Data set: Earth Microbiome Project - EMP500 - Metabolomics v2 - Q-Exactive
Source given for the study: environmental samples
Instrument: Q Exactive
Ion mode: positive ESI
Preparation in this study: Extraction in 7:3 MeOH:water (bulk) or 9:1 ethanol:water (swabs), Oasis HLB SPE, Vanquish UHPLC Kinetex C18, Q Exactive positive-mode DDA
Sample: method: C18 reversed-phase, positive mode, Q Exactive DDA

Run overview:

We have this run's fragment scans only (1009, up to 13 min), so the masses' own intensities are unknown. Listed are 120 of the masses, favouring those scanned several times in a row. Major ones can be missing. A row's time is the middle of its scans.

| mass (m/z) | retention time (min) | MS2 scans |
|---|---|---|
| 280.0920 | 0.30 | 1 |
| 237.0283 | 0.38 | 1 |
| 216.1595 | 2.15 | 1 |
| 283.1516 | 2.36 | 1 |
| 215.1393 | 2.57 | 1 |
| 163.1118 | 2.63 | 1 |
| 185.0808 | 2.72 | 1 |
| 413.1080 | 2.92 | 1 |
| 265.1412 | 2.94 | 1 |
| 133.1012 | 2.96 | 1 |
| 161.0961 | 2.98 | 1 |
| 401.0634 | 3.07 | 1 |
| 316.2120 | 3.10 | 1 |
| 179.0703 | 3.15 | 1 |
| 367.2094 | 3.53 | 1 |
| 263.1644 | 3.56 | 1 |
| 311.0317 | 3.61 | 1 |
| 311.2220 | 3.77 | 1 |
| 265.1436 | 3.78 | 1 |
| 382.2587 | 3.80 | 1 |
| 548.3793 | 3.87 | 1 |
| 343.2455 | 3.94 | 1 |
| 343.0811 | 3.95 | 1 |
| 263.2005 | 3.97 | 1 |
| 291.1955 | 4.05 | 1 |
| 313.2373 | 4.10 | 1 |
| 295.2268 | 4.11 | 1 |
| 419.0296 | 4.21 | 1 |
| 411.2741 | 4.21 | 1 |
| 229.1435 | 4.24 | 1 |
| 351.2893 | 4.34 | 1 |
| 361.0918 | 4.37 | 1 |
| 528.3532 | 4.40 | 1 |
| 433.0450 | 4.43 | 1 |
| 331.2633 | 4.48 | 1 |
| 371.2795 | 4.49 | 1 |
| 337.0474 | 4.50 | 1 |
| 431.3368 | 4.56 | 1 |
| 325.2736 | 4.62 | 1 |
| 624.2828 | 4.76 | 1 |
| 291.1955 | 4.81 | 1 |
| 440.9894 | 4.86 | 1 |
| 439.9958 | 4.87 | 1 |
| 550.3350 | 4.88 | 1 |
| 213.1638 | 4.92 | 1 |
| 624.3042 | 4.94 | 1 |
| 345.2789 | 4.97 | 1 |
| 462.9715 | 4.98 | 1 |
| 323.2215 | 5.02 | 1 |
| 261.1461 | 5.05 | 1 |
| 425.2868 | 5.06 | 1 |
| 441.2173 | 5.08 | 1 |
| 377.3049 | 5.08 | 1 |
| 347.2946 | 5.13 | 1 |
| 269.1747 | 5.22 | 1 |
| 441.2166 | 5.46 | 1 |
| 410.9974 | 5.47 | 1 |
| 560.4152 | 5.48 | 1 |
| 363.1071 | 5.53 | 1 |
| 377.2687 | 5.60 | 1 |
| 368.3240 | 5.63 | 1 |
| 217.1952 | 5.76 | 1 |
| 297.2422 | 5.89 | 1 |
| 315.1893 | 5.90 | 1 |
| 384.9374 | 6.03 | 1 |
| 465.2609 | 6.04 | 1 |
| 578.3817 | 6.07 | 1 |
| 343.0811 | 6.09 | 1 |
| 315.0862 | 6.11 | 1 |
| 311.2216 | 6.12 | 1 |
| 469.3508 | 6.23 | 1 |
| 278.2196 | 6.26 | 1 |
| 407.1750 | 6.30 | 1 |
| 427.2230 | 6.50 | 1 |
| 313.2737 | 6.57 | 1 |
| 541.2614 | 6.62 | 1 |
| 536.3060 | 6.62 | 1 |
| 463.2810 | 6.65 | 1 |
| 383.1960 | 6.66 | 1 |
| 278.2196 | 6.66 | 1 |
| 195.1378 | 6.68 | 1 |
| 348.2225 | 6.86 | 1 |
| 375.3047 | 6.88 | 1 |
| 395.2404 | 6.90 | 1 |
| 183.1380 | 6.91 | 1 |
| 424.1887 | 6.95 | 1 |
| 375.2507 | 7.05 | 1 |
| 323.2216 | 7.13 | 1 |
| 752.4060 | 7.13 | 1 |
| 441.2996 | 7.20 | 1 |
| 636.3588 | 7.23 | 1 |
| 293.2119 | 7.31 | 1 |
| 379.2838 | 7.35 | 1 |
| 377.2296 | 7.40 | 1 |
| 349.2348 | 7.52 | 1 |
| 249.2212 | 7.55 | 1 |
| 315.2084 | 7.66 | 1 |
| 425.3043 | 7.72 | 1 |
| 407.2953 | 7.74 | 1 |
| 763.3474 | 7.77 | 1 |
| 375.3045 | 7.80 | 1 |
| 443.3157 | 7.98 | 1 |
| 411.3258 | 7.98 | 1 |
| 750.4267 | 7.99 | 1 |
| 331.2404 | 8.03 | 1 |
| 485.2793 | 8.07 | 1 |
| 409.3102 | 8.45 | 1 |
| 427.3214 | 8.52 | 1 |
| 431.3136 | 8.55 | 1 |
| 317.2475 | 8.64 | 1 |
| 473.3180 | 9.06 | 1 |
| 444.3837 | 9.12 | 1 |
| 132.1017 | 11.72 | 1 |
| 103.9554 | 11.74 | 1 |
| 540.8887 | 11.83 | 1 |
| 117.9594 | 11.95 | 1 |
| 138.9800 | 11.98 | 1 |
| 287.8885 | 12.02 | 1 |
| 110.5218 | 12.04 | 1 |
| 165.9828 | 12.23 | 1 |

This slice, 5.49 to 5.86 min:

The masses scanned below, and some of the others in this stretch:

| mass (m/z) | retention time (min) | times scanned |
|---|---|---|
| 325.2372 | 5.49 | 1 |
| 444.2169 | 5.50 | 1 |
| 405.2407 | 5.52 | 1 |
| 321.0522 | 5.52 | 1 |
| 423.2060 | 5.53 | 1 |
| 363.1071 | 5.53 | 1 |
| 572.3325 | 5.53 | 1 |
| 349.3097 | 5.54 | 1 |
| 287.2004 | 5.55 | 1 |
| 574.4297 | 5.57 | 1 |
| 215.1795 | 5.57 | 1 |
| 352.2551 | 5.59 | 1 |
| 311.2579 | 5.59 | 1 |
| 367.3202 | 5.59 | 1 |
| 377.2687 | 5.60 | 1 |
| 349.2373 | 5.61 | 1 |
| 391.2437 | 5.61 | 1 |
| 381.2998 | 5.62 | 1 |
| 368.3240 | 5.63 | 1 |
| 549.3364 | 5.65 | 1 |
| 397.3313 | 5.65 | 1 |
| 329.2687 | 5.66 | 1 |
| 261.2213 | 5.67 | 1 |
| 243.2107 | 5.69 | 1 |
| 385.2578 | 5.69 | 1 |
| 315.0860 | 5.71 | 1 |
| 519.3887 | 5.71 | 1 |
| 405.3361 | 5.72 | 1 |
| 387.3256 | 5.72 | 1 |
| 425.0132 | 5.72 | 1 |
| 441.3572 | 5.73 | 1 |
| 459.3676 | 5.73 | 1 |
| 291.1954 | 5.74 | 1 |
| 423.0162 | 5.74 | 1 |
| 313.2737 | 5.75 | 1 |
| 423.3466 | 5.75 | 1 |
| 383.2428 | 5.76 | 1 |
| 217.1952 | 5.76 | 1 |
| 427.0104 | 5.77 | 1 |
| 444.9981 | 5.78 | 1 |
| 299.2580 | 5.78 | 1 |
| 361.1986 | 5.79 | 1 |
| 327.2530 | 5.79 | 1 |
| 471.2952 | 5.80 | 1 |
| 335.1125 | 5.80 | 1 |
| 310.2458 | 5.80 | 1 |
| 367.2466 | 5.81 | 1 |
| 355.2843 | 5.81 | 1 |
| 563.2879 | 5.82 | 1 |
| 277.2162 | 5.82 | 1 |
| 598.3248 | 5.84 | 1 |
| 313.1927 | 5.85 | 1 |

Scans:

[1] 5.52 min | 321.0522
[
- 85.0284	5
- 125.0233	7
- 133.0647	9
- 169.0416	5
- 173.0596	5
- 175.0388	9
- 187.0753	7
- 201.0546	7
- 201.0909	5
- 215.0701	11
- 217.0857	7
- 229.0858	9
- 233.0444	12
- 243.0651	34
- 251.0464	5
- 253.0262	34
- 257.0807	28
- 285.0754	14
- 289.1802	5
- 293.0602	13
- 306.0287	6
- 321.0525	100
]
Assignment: Likely formula C16H13ClO5 ([M+H]+, ion C16H14ClO5+).
Assigned peaks:
85.0284 C4H5O2+
125.0233 C6H5O3+ (C10H9ClO2 lost)
133.0647 C9H9O+ (C7H5ClO4 lost)
169.0416 C9H10ClO+ (C7H4O4 lost)
173.0596 C11H9O2+ (C5H5ClO3 lost)
175.0388 C10H7O3+ (C6H7ClO2 lost)
187.0753 C12H11O2+ (C4H3ClO3 lost)
201.0546 C12H9O3+ (C4H5ClO2 lost)
201.0909 C13H13O2+ (C3HClO3 lost)
215.0701 C13H11O3+ (C3H3ClO2 lost)
217.0857 C13H13O3+ (C3HClO2 lost)
229.0858 C14H13O3+ (C2HClO2 lost)
233.0444 C12H9O5+ (C4H5Cl lost)
243.0651 C14H11O4+ (C2H3ClO lost)
251.0464 C13H12ClO3+ (C3H2O2 lost)
253.0262 C12H10ClO4+ (C4H4O lost)
257.0807 C15H13O4+ (CHClO lost)
285.0754 C16H13O5+ (HCl lost)
306.0287 C15H11ClO5+•
321.0525 C16H14ClO5+ precursor

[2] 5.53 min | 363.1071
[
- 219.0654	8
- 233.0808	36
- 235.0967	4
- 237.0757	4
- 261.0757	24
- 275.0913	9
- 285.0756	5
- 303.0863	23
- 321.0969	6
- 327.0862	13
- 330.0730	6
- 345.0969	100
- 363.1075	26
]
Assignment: Likely formula C18H18O8 ([M+H]+, ion C18H19O8+).
Structure candidates for C18H18O8 [M+H]+, most likely first:
CC(=O)C1=C(O)C(C)(c2c(O)c(C)c(O)c(C(C)=O)c2O)C(=O)C=C1O 0.13
CC(=O)c1c(O)c(C)c(O)c2c1OC1(O)CC(=O)C(C(C)=O)C(=O)C21C (in silico) 0.12
not listed 0.75
Assigned peaks:
219.0654 C12H11O4+ (C6H8O4 lost)
233.0808 C13H13O4+ (C5H6O4 lost)
235.0967 C13H15O4+ (C5H4O4 lost)
237.0757 C12H13O5+ (C6H6O3 lost)
261.0757 C14H13O5+ (C4H6O3 lost)
275.0913 C15H15O5+ (C3H4O3 lost)
285.0756 C16H13O5+ (C2H6O3 lost)
303.0863 C16H15O6+ (C2H4O2 lost)
321.0969 C16H17O7+ (C2H2O lost)
327.0862 C18H15O6+ (2 H2O lost)
345.0969 C18H17O7+ (H2O lost)
363.1075 C18H19O8+ precursor

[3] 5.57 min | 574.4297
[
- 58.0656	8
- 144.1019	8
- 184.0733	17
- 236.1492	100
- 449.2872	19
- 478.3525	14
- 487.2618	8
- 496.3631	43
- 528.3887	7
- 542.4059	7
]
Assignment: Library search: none. Tentative formulas, best first: C31H60NO8+ 0.14. Small ions: 144.1019 C7H14NO2+, 58.0656 C3H8N+.

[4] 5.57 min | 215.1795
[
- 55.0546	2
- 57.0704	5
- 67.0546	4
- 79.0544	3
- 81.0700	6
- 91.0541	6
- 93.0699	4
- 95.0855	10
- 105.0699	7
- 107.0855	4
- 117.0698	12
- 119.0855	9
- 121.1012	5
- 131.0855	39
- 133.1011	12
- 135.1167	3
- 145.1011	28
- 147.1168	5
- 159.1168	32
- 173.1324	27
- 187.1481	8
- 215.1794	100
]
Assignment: Ion formula C16H23+; adduct and structure open.
Assigned peaks:
55.0546 C4H7+ (C12H16 lost)
57.0704 C4H9+ (C12H14 lost)
67.0546 C5H7+ (C11H16 lost)
79.0544 C6H7+ (C10H16 lost)
81.0700 C6H9+ (C10H14 lost)
91.0541 C7H7+ (C9H16 lost)
93.0699 C7H9+ (C9H14 lost)
95.0855 C7H11+ (C9H12 lost)
105.0699 C8H9+ (C8H14 lost)
107.0855 C8H11+ (C8H12 lost)
117.0698 C9H9+ (C7H14 lost)
119.0855 C9H11+ (C7H12 lost)
159.1168 C12H15+ (C4H8 lost)
173.1324 C13H17+ (C3H6 lost)
187.1481 C14H19+ (C2H4 lost)
215.1794 C16H23+ precursor

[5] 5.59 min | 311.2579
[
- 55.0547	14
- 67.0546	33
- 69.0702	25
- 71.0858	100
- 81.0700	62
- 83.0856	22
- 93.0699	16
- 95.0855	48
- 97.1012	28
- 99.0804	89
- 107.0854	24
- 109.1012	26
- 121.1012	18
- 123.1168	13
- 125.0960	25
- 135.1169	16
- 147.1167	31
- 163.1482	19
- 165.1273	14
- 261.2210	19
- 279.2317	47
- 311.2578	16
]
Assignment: Ion formula C19H35O3+; adduct and structure open.
Assigned peaks:
55.0547 C4H7+
67.0546 C5H7+
69.0702 C5H9+
71.0858 C5H11+
81.0700 C6H9+
83.0856 C6H11+
93.0699 C7H9+
95.0855 C7H11+
97.1012 C7H13+
99.0804 C6H11O+
107.0854 C8H11+
109.1012 C8H13+
125.0960 C8H13O+ (C11H22O2 lost)
163.1482 C12H19+ (C7H16O3 lost)
165.1273 C11H17O+ (C8H18O2 lost)
261.2210 C18H29O+
279.2317 C18H31O2+ (CH4O lost)
311.2578 C19H35O3+ precursor

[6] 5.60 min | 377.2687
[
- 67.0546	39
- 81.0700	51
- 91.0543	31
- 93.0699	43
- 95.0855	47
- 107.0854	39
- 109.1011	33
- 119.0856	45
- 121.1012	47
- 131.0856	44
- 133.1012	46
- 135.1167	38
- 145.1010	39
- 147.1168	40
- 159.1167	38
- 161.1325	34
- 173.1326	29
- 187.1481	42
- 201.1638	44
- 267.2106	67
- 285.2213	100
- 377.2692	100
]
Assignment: Ion formula C23H37O4+; adduct and structure open.
Assigned peaks:
67.0546 C5H7+
81.0700 C6H9+
91.0543 C7H7+
93.0699 C7H9+
95.0855 C7H11+
107.0854 C8H11+
109.1011 C8H13+
119.0856 C9H11+
159.1167 C12H15+
161.1325 C12H17+
173.1326 C13H17+
187.1481 C14H19+ (C9H18O4 lost)
201.1638 C15H21+ (C8H16O4 lost)
267.2106 C20H27+
285.2213 C20H29O+ (C3H8O3 lost)
377.2692 C23H37O4+ precursor

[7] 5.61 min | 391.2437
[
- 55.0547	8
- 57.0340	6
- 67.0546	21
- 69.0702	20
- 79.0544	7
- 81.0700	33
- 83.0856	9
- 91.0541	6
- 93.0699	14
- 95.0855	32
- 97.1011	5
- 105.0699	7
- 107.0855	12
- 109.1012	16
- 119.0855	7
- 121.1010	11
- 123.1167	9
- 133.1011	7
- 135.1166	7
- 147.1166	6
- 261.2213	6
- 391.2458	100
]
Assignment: Likely formula C21H36O5 ([M+Na]+, ion C21H36NaO5+).
Assigned peaks:
55.0547 C4H7+
57.0340 C3H5O+
67.0546 C5H7+
69.0702 C5H9+
79.0544 C6H7+
81.0700 C6H9+
83.0856 C6H11+
91.0541 C7H7+
93.0699 C7H9+
95.0855 C7H11+
97.1011 C7H13+
105.0699 C8H9+
107.0855 C8H11+
109.1012 C8H13+
119.0855 C9H11+
261.2213 C18H29O+ (C3H7NaO4 lost)
391.2458 C21H36NaO5+ precursor

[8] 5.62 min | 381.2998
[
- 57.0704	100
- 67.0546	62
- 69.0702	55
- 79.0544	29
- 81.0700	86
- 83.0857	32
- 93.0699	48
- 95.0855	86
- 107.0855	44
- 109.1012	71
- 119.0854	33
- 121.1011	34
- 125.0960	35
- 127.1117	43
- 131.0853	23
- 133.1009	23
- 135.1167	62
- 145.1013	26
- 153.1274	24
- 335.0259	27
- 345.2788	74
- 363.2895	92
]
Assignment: Ion formula C23H41O4+; adduct and structure open.
Assigned peaks:
57.0704 C4H9+
67.0546 C5H7+
69.0702 C5H9+
79.0544 C6H7+
81.0700 C6H9+
83.0857 C6H11+
93.0699 C7H9+
95.0855 C7H11+
107.0855 C8H11+
109.1012 C8H13+
119.0854 C9H11+
125.0960 C8H13O+
127.1117 C8H15O+
153.1274 C10H17O+
345.2788 C23H37O2+ (2 H2O lost)
363.2895 C23H39O3+ (H2O lost)

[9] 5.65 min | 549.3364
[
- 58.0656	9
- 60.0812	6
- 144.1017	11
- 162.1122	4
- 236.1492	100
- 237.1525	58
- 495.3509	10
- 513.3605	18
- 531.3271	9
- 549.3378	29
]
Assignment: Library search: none. Tentative formulas, best first: C30H49N2O5S+ 0.21. Precursor loses HCl to 513.3605. Small ions: 144.1017 C7H14NO2+, 60.0812 C3H10N+, 58.0656 C3H8N+.

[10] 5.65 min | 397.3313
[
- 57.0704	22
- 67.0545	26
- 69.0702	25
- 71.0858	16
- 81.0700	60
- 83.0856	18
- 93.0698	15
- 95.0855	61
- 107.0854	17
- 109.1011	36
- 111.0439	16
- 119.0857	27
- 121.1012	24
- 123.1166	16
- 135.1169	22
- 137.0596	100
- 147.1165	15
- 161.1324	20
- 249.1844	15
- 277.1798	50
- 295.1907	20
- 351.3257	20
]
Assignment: Ion formula C24H45O4+; adduct and structure open.
Assigned peaks:
57.0704 C4H9+
67.0545 C5H7+
69.0702 C5H9+
71.0858 C5H11+
81.0700 C6H9+
83.0856 C6H11+
93.0698 C7H9+
95.0855 C7H11+
107.0854 C8H11+
109.1011 C8H13+
111.0439 C6H7O2+
119.0857 C9H11+
137.0596 C8H9O2+
161.1324 C12H17+
351.3257 C23H43O2+ (CH2O2 lost)

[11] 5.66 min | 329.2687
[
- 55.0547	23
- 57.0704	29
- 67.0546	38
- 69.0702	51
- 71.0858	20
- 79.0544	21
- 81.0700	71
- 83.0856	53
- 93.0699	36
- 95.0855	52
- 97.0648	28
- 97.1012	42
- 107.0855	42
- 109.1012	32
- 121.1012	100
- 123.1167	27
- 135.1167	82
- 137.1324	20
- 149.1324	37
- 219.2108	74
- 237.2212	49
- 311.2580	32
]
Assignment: Likely formula C19H36O4 ([M+H]+, ion C19H37O4+).
Assigned peaks:
55.0547 C4H7+
57.0704 C4H9+
67.0546 C5H7+
69.0702 C5H9+
71.0858 C5H11+
79.0544 C6H7+
81.0700 C6H9+
83.0856 C6H11+
93.0699 C7H9+
95.0855 C7H11+
97.0648 C6H9O+
97.1012 C7H13+
107.0855 C8H11+
109.1012 C8H13+
137.1324 C10H17+ (C9H20O4 lost)
149.1324 C11H17+
219.2108 C16H27+
237.2212 C16H29O+ (C3H8O3 lost)
311.2580 C19H35O3+ (H2O lost)

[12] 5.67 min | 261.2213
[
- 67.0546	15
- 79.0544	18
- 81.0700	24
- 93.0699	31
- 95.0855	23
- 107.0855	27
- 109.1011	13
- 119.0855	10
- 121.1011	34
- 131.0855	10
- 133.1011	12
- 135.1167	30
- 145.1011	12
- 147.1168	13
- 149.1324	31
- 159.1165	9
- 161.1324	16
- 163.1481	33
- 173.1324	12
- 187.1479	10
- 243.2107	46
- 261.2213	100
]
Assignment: Ion formula C18H29O+; adduct and structure open.
Assigned peaks:
67.0546 C5H7+ (C13H22O lost)
79.0544 C6H7+ (C12H22O lost)
81.0700 C6H9+ (C12H20O lost)
93.0699 C7H9+ (C11H20O lost)
95.0855 C7H11+ (C11H18O lost)
107.0855 C8H11+ (C10H18O lost)
109.1011 C8H13+ (C10H16O lost)
119.0855 C9H11+ (C9H18O lost)
149.1324 C11H17+ (C7H12O lost)
159.1165 C12H15+ (C6H14O lost)
161.1324 C12H17+ (C6H12O lost)
163.1481 C12H19+ (C6H10O lost)
173.1324 C13H17+ (C5H12O lost)
187.1479 C14H19+ (C4H10O lost)
243.2107 C18H27+ (H2O lost)
261.2213 C18H29O+ precursor

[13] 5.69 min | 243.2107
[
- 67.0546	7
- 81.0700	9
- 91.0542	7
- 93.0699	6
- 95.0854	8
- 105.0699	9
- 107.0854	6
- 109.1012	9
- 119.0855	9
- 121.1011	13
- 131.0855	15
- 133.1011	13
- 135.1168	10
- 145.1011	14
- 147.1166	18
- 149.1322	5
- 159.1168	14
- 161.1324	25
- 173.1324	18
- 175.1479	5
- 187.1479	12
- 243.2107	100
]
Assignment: Ion formula C18H27+; adduct and structure open.
Assigned peaks:
67.0546 C5H7+ (C13H20 lost)
81.0700 C6H9+ (C12H18 lost)
91.0542 C7H7+ (C11H20 lost)
93.0699 C7H9+ (C11H18 lost)
95.0854 C7H11+ (C11H16 lost)
105.0699 C8H9+ (C10H18 lost)
107.0854 C8H11+ (C10H16 lost)
109.1012 C8H13+ (C10H14 lost)
119.0855 C9H11+ (C9H16 lost)
149.1322 C11H17+ (C7H10 lost)
159.1168 C12H15+ (C6H12 lost)
161.1324 C12H17+ (C6H10 lost)
173.1324 C13H17+ (C5H10 lost)
175.1479 C13H19+ (C5H8 lost)
187.1479 C14H19+ (C4H8 lost)
243.2107 C18H27+ precursor

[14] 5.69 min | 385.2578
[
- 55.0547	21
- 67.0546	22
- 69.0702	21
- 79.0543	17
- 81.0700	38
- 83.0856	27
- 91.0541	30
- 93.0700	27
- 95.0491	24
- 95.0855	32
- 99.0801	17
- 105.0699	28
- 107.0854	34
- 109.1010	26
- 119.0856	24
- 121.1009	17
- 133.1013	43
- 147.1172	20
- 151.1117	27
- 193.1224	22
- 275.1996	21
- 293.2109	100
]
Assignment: Ion formula C21H37O6+; adduct and structure open.
Assigned peaks:
55.0547 C4H7+
67.0546 C5H7+
69.0702 C5H9+
79.0543 C6H7+
81.0700 C6H9+
83.0856 C6H11+
91.0541 C7H7+
93.0700 C7H9+
95.0491 C6H7O+
95.0855 C7H11+
99.0801 C6H11O+
105.0699 C8H9+
107.0854 C8H11+
109.1010 C8H13+
119.0856 C9H11+
151.1117 C10H15O+
193.1224 C12H17O2+ (C9H20O4 lost)
275.1996 C18H27O2+
293.2109 C18H29O3+ (C3H8O3 lost)

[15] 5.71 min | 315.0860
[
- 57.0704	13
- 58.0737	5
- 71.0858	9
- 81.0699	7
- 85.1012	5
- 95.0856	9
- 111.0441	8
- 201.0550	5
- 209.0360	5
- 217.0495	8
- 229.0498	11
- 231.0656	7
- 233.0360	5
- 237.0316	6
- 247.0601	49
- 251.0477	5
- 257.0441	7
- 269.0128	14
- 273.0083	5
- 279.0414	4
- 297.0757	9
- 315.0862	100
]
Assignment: Ion formula probably C17H15O6+.
Assigned peaks:
81.0699 C6H9+
111.0441 C6H7O2+
201.0550 C12H9O3+ (C5H6O3 lost)
217.0495 C12H9O4+ (C5H6O2 lost)
229.0498 C13H9O4+ (C4H6O2 lost)
231.0656 C13H11O4+ (C4H4O2 lost)
247.0601 C13H11O5+ (C4H4O lost)
257.0441 C14H9O5+ (C3H6O lost)
297.0757 C17H13O5+ (H2O lost)
315.0862 C17H15O6+ precursor

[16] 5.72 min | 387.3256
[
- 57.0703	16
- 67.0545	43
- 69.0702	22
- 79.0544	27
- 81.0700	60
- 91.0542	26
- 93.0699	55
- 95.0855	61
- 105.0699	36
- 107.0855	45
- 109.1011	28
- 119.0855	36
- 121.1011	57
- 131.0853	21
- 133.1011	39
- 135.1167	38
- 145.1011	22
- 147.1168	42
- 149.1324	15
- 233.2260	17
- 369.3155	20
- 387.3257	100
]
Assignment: Ion formula C26H43O2+; adduct and structure open.
Assigned peaks:
57.0703 C4H9+
67.0545 C5H7+
69.0702 C5H9+
79.0544 C6H7+
81.0700 C6H9+
91.0542 C7H7+
93.0699 C7H9+
95.0855 C7H11+
105.0699 C8H9+
107.0855 C8H11+
109.1011 C8H13+
119.0855 C9H11+
149.1324 C11H17+
233.2260 C17H29+ (C9H14O2 lost)
369.3155 C26H41O+ (H2O lost)
387.3257 C26H43O2+ precursor

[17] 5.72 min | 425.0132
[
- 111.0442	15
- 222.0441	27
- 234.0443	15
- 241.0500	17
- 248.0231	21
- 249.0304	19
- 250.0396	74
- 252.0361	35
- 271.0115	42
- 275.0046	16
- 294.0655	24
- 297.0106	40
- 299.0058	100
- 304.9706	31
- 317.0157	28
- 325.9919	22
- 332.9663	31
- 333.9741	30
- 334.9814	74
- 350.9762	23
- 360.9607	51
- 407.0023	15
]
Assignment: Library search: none. No formula scored well. Precursor loses H2O to 407.0023. Small ions: 111.0442 C6H7O2+.

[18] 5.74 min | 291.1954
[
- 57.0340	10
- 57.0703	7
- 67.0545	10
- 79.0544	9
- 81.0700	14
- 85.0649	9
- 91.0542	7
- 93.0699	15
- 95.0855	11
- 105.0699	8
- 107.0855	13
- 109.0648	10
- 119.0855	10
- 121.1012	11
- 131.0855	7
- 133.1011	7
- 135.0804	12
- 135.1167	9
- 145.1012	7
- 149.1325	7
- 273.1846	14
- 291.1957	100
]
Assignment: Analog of FA 18:4; mass difference +13.9793, +O -H2. That gives C18H26O3 ([M+H]+). Most simply CH2 oxidized to a carbonyl, position undetermined. The formula is firmer than the structure.
Assigned peaks:
57.0703 C4H9+
67.0545 C5H7+
79.0544 C6H7+
81.0700 C6H9+
85.0649 C5H9O+
91.0542 C7H7+
93.0699 C7H9+ (C11H18O3 lost)
95.0855 C7H11+ (C11H16O3 lost)
105.0699 C8H9+ (C10H18O3 lost)
107.0855 C8H11+ (C10H16O3 lost)
109.0648 C7H9O+ (C11H18O2 lost)
119.0855 C9H11+ (C9H16O3 lost)
135.0804 C9H11O+ (C9H16O2 lost)
149.1325 C11H17+ (C7H10O3 lost)
273.1846 C18H25O2+ (H2O lost)
291.1957 C18H27O3+ precursor

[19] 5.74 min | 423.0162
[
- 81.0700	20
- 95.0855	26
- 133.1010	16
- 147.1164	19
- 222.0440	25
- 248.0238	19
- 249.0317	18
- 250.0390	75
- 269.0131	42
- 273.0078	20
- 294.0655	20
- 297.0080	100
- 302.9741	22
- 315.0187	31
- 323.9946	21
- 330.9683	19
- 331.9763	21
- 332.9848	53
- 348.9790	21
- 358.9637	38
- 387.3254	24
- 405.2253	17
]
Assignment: Ion formula probably C17H18Cl3O6+. Another ion of the same compound would help confirm this.
Assigned peaks:
81.0700 C6H9+
95.0855 C7H11+
222.0440 C12H11ClO2+•
248.0238 C13H9ClO3+•
249.0317 C13H10ClO3+ (C4H8Cl2O3 lost)
250.0390 C13H11ClO3+•
269.0131 C13H11Cl2O2+ (C4H7ClO4 lost)
273.0078 C12H11Cl2O3+ (C5H7ClO3 lost)
294.0655 C15H15ClO4+•
297.0080 C14H11Cl2O3+ (C3H7ClO3 lost)
302.9741 C13H10Cl3O2+ (C4H8O4 lost)
315.0187 C14H13Cl2O4+ (C3H5ClO2 lost)
323.9946 C15H10Cl2O4+•
330.9683 C14H10Cl3O3+ (C3H8O3 lost)
331.9763 C14H11Cl3O3+•
332.9848 C14H12Cl3O3+ (C3H6O3 lost)
348.9790 C14H12Cl3O4+ (C3H6O2 lost)
358.9637 C15H10Cl3O4+

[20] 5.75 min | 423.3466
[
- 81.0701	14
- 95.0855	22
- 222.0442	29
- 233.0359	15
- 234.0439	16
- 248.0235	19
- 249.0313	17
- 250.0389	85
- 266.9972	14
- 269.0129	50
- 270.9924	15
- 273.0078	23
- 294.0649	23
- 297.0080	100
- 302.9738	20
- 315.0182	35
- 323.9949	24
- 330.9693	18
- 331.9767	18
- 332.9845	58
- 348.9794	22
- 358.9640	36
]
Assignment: Ion formula C26H47O4+; adduct and structure open. This scan alone may not settle the call. Much of the strong signal is not assigned to this ion.

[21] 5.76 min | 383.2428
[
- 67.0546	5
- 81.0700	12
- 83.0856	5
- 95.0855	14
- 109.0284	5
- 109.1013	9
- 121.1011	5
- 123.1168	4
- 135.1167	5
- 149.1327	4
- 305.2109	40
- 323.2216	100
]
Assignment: Ion formula C21H35O6+; adduct and structure open.
Assigned peaks:
67.0546 C5H7+
81.0700 C6H9+
83.0856 C6H11+
95.0855 C7H11+
109.0284 C6H5O2+
109.1013 C8H13+
149.1327 C11H17+
305.2109 C19H29O3+ (C2H6O3 lost)
323.2216 C19H31O4+ (C2H4O2 lost)

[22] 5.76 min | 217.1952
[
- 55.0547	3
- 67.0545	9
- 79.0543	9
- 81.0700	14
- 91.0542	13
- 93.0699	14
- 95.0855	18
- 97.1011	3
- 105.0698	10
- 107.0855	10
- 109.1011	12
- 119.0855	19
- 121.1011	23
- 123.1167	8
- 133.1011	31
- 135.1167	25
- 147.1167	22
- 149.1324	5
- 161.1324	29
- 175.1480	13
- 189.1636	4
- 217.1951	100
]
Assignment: Ion formula C16H25+; adduct and structure open.
Assigned peaks:
55.0547 C4H7+ (C12H18 lost)
67.0545 C5H7+ (C11H18 lost)
79.0543 C6H7+ (C10H18 lost)
81.0700 C6H9+ (C10H16 lost)
91.0542 C7H7+ (C9H18 lost)
93.0699 C7H9+ (C9H16 lost)
95.0855 C7H11+ (C9H14 lost)
97.1011 C7H13+ (C9H12 lost)
105.0698 C8H9+ (C8H16 lost)
107.0855 C8H11+ (C8H14 lost)
109.1011 C8H13+ (C8H12 lost)
119.0855 C9H11+ (C7H14 lost)
149.1324 C11H17+ (C5H8 lost)
161.1324 C12H17+ (C4H8 lost)
175.1480 C13H19+ (C3H6 lost)
189.1636 C14H21+ (C2H4 lost)
217.1951 C16H25+ precursor

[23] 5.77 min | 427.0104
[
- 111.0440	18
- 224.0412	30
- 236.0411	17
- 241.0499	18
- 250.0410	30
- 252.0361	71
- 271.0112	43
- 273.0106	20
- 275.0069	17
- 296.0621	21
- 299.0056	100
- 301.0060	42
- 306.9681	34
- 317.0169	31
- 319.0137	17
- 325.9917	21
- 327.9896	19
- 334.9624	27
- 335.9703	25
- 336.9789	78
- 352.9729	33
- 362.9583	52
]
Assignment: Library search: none. No formula scored well. Small ions: 111.0440 C6H7O2+.

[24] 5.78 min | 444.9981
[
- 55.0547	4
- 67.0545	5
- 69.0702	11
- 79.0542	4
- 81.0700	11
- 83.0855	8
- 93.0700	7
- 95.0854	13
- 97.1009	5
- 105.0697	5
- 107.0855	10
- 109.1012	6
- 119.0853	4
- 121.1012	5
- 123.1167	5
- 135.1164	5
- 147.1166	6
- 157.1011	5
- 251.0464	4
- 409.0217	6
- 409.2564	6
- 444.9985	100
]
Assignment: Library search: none. No formula scored well. Precursor loses HCl to 409.0217. Small ions: 157.1011 C12H13+, 119.0853 C9H11+, 109.1012 C8H13+, 107.0855 C8H11+, 105.0697 C8H9+, 97.1009 C7H13+, 95.0854 C7H11+, 93.0700 C7H9+, 83.0855 C6H11+, 81.0700 C6H9+, 79.0542 C6H7+, 69.0702 C5H9+, 67.0545 C5H7+, 55.0547 C4H7+.

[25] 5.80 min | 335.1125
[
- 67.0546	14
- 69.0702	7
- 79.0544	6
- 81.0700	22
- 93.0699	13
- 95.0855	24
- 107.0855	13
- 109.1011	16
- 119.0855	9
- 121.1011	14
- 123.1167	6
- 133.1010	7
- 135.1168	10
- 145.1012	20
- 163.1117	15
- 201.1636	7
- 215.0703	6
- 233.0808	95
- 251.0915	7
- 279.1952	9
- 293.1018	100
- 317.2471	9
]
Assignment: Likely formula C17H18O7 ([M+H]+, ion C17H19O7+).
Assigned peaks:
67.0546 C5H7+
69.0702 C5H9+
79.0544 C6H7+
81.0700 C6H9+
93.0699 C7H9+
95.0855 C7H11+
107.0855 C8H11+
109.1011 C8H13+
119.0855 C9H11+
163.1117 C11H15O+ (C6H4O6 lost)
215.0703 C13H11O3+ (C4H8O4 lost)
233.0808 C13H13O4+ (C4H6O3 lost)
251.0915 C13H15O5+ (C4H4O2 lost)
293.1018 C15H17O6+ (C2H2O lost)

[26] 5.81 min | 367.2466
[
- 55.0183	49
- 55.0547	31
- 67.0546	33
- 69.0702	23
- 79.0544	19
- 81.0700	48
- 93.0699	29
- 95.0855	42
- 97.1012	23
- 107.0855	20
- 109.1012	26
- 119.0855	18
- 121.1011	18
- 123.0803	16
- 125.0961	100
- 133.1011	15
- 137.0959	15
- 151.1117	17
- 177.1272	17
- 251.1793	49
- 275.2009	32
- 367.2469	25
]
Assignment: Ion formula C21H35O5+; adduct and structure open.
Assigned peaks:
55.0183 C3H3O+
55.0547 C4H7+
67.0546 C5H7+
69.0702 C5H9+
79.0544 C6H7+
81.0700 C6H9+
93.0699 C7H9+
95.0855 C7H11+
97.1012 C7H13+
107.0855 C8H11+
109.1012 C8H13+
119.0855 C9H11+
123.0803 C8H11O+
125.0961 C8H13O+
137.0959 C9H13O+
151.1117 C10H15O+
177.1272 C12H17O+ (C9H18O4 lost)
251.1793 C19H23+
275.2009 C18H27O2+ (C3H8O3 lost)
367.2469 C21H35O5+ precursor

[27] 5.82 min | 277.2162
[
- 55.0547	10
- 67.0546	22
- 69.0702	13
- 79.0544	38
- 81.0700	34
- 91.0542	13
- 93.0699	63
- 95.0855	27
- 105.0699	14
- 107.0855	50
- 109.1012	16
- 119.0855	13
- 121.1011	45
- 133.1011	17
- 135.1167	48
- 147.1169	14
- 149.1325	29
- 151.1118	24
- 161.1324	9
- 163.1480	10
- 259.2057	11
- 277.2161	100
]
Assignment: Ion formula C18H29O2+; adduct and structure open.
Assigned peaks:
55.0547 C4H7+
67.0546 C5H7+
69.0702 C5H9+
79.0544 C6H7+ (C12H22O2 lost)
81.0700 C6H9+ (C12H20O2 lost)
91.0542 C7H7+ (C11H22O2 lost)
93.0699 C7H9+ (C11H20O2 lost)
95.0855 C7H11+ (C11H18O2 lost)
105.0699 C8H9+ (C10H20O2 lost)
107.0855 C8H11+ (C10H18O2 lost)
109.1012 C8H13+ (C10H16O2 lost)
119.0855 C9H11+ (C9H18O2 lost)
149.1325 C11H17+ (C7H12O2 lost)
151.1118 C10H15O+ (C8H14O lost)
161.1324 C12H17+ (C6H12O2 lost)
163.1480 C12H19+ (C6H10O2 lost)
259.2057 C18H27O+ (H2O lost)
277.2161 C18H29O2+ precursor

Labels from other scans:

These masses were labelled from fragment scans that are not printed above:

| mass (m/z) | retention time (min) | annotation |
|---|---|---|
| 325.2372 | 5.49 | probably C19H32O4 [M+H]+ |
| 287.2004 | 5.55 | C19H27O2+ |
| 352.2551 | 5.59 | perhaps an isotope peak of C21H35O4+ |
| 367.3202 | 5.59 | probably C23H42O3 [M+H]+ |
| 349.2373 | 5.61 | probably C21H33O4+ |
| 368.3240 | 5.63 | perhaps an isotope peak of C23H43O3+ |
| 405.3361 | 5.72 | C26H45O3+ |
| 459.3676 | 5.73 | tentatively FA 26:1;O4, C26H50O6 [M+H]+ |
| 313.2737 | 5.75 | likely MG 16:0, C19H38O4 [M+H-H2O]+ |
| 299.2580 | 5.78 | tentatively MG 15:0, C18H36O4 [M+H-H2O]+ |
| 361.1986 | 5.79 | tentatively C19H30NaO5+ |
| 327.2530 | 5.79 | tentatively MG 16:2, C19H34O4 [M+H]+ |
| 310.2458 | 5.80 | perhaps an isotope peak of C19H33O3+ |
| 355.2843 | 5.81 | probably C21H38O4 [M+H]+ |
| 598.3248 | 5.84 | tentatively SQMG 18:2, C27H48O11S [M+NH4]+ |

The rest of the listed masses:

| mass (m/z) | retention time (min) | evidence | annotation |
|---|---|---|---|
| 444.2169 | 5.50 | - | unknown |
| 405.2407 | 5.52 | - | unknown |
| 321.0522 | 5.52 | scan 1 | probably C16H13ClO5 [M+H]+ |
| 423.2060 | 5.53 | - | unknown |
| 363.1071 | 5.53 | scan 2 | probably C18H18O8 [M+H]+ |
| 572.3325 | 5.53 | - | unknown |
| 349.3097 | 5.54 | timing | probably [M+H-H2O]+ of the molecule that gives 367.3202 (C23H42O3) |
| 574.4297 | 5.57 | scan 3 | unknown |
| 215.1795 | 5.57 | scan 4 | C16H23+ |
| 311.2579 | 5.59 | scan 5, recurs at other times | C19H35O3+ (perhaps background, or a peak's tail) |
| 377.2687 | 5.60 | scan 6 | C23H37O4+ |
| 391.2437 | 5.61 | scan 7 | probably C21H36O5 [M+Na]+ |
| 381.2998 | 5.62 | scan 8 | C23H41O4+ |
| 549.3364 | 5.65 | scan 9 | unknown |
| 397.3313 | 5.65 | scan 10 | C24H45O4+ |
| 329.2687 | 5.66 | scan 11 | probably C19H36O4 [M+H]+ |
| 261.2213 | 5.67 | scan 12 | C18H29O+ |
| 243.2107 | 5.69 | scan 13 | C18H27+ |
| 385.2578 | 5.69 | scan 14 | C21H37O6+ |
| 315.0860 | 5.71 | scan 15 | tentatively C17H15O6+ |
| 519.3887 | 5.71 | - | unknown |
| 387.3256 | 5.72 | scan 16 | C26H43O2+ |
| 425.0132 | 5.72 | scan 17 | unknown |
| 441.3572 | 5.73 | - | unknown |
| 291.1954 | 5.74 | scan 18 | probably C18H26O3 [M+H]+ |
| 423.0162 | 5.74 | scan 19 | tentatively C17H18Cl3O6+ |
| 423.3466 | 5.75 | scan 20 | probably C26H47O4+ (the spectrum may be mixed) |
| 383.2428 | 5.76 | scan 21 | C21H35O6+ |
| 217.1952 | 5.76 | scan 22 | C16H25+ |
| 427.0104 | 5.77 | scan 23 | unknown |
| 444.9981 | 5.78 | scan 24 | unknown |
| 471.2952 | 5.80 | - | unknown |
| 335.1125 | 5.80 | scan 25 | probably C17H18O7 [M+H]+ |
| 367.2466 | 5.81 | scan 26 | C21H35O5+ |
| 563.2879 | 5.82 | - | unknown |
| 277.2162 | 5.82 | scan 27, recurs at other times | C18H29O2+ (perhaps background, or a peak's tail) |
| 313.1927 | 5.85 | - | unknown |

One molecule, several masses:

- At 5.59 min, 2 masses probably come from one molecule, C23H42O3: 367.3202 [M+H]+ and 349.3097 [M+H-H2O]+.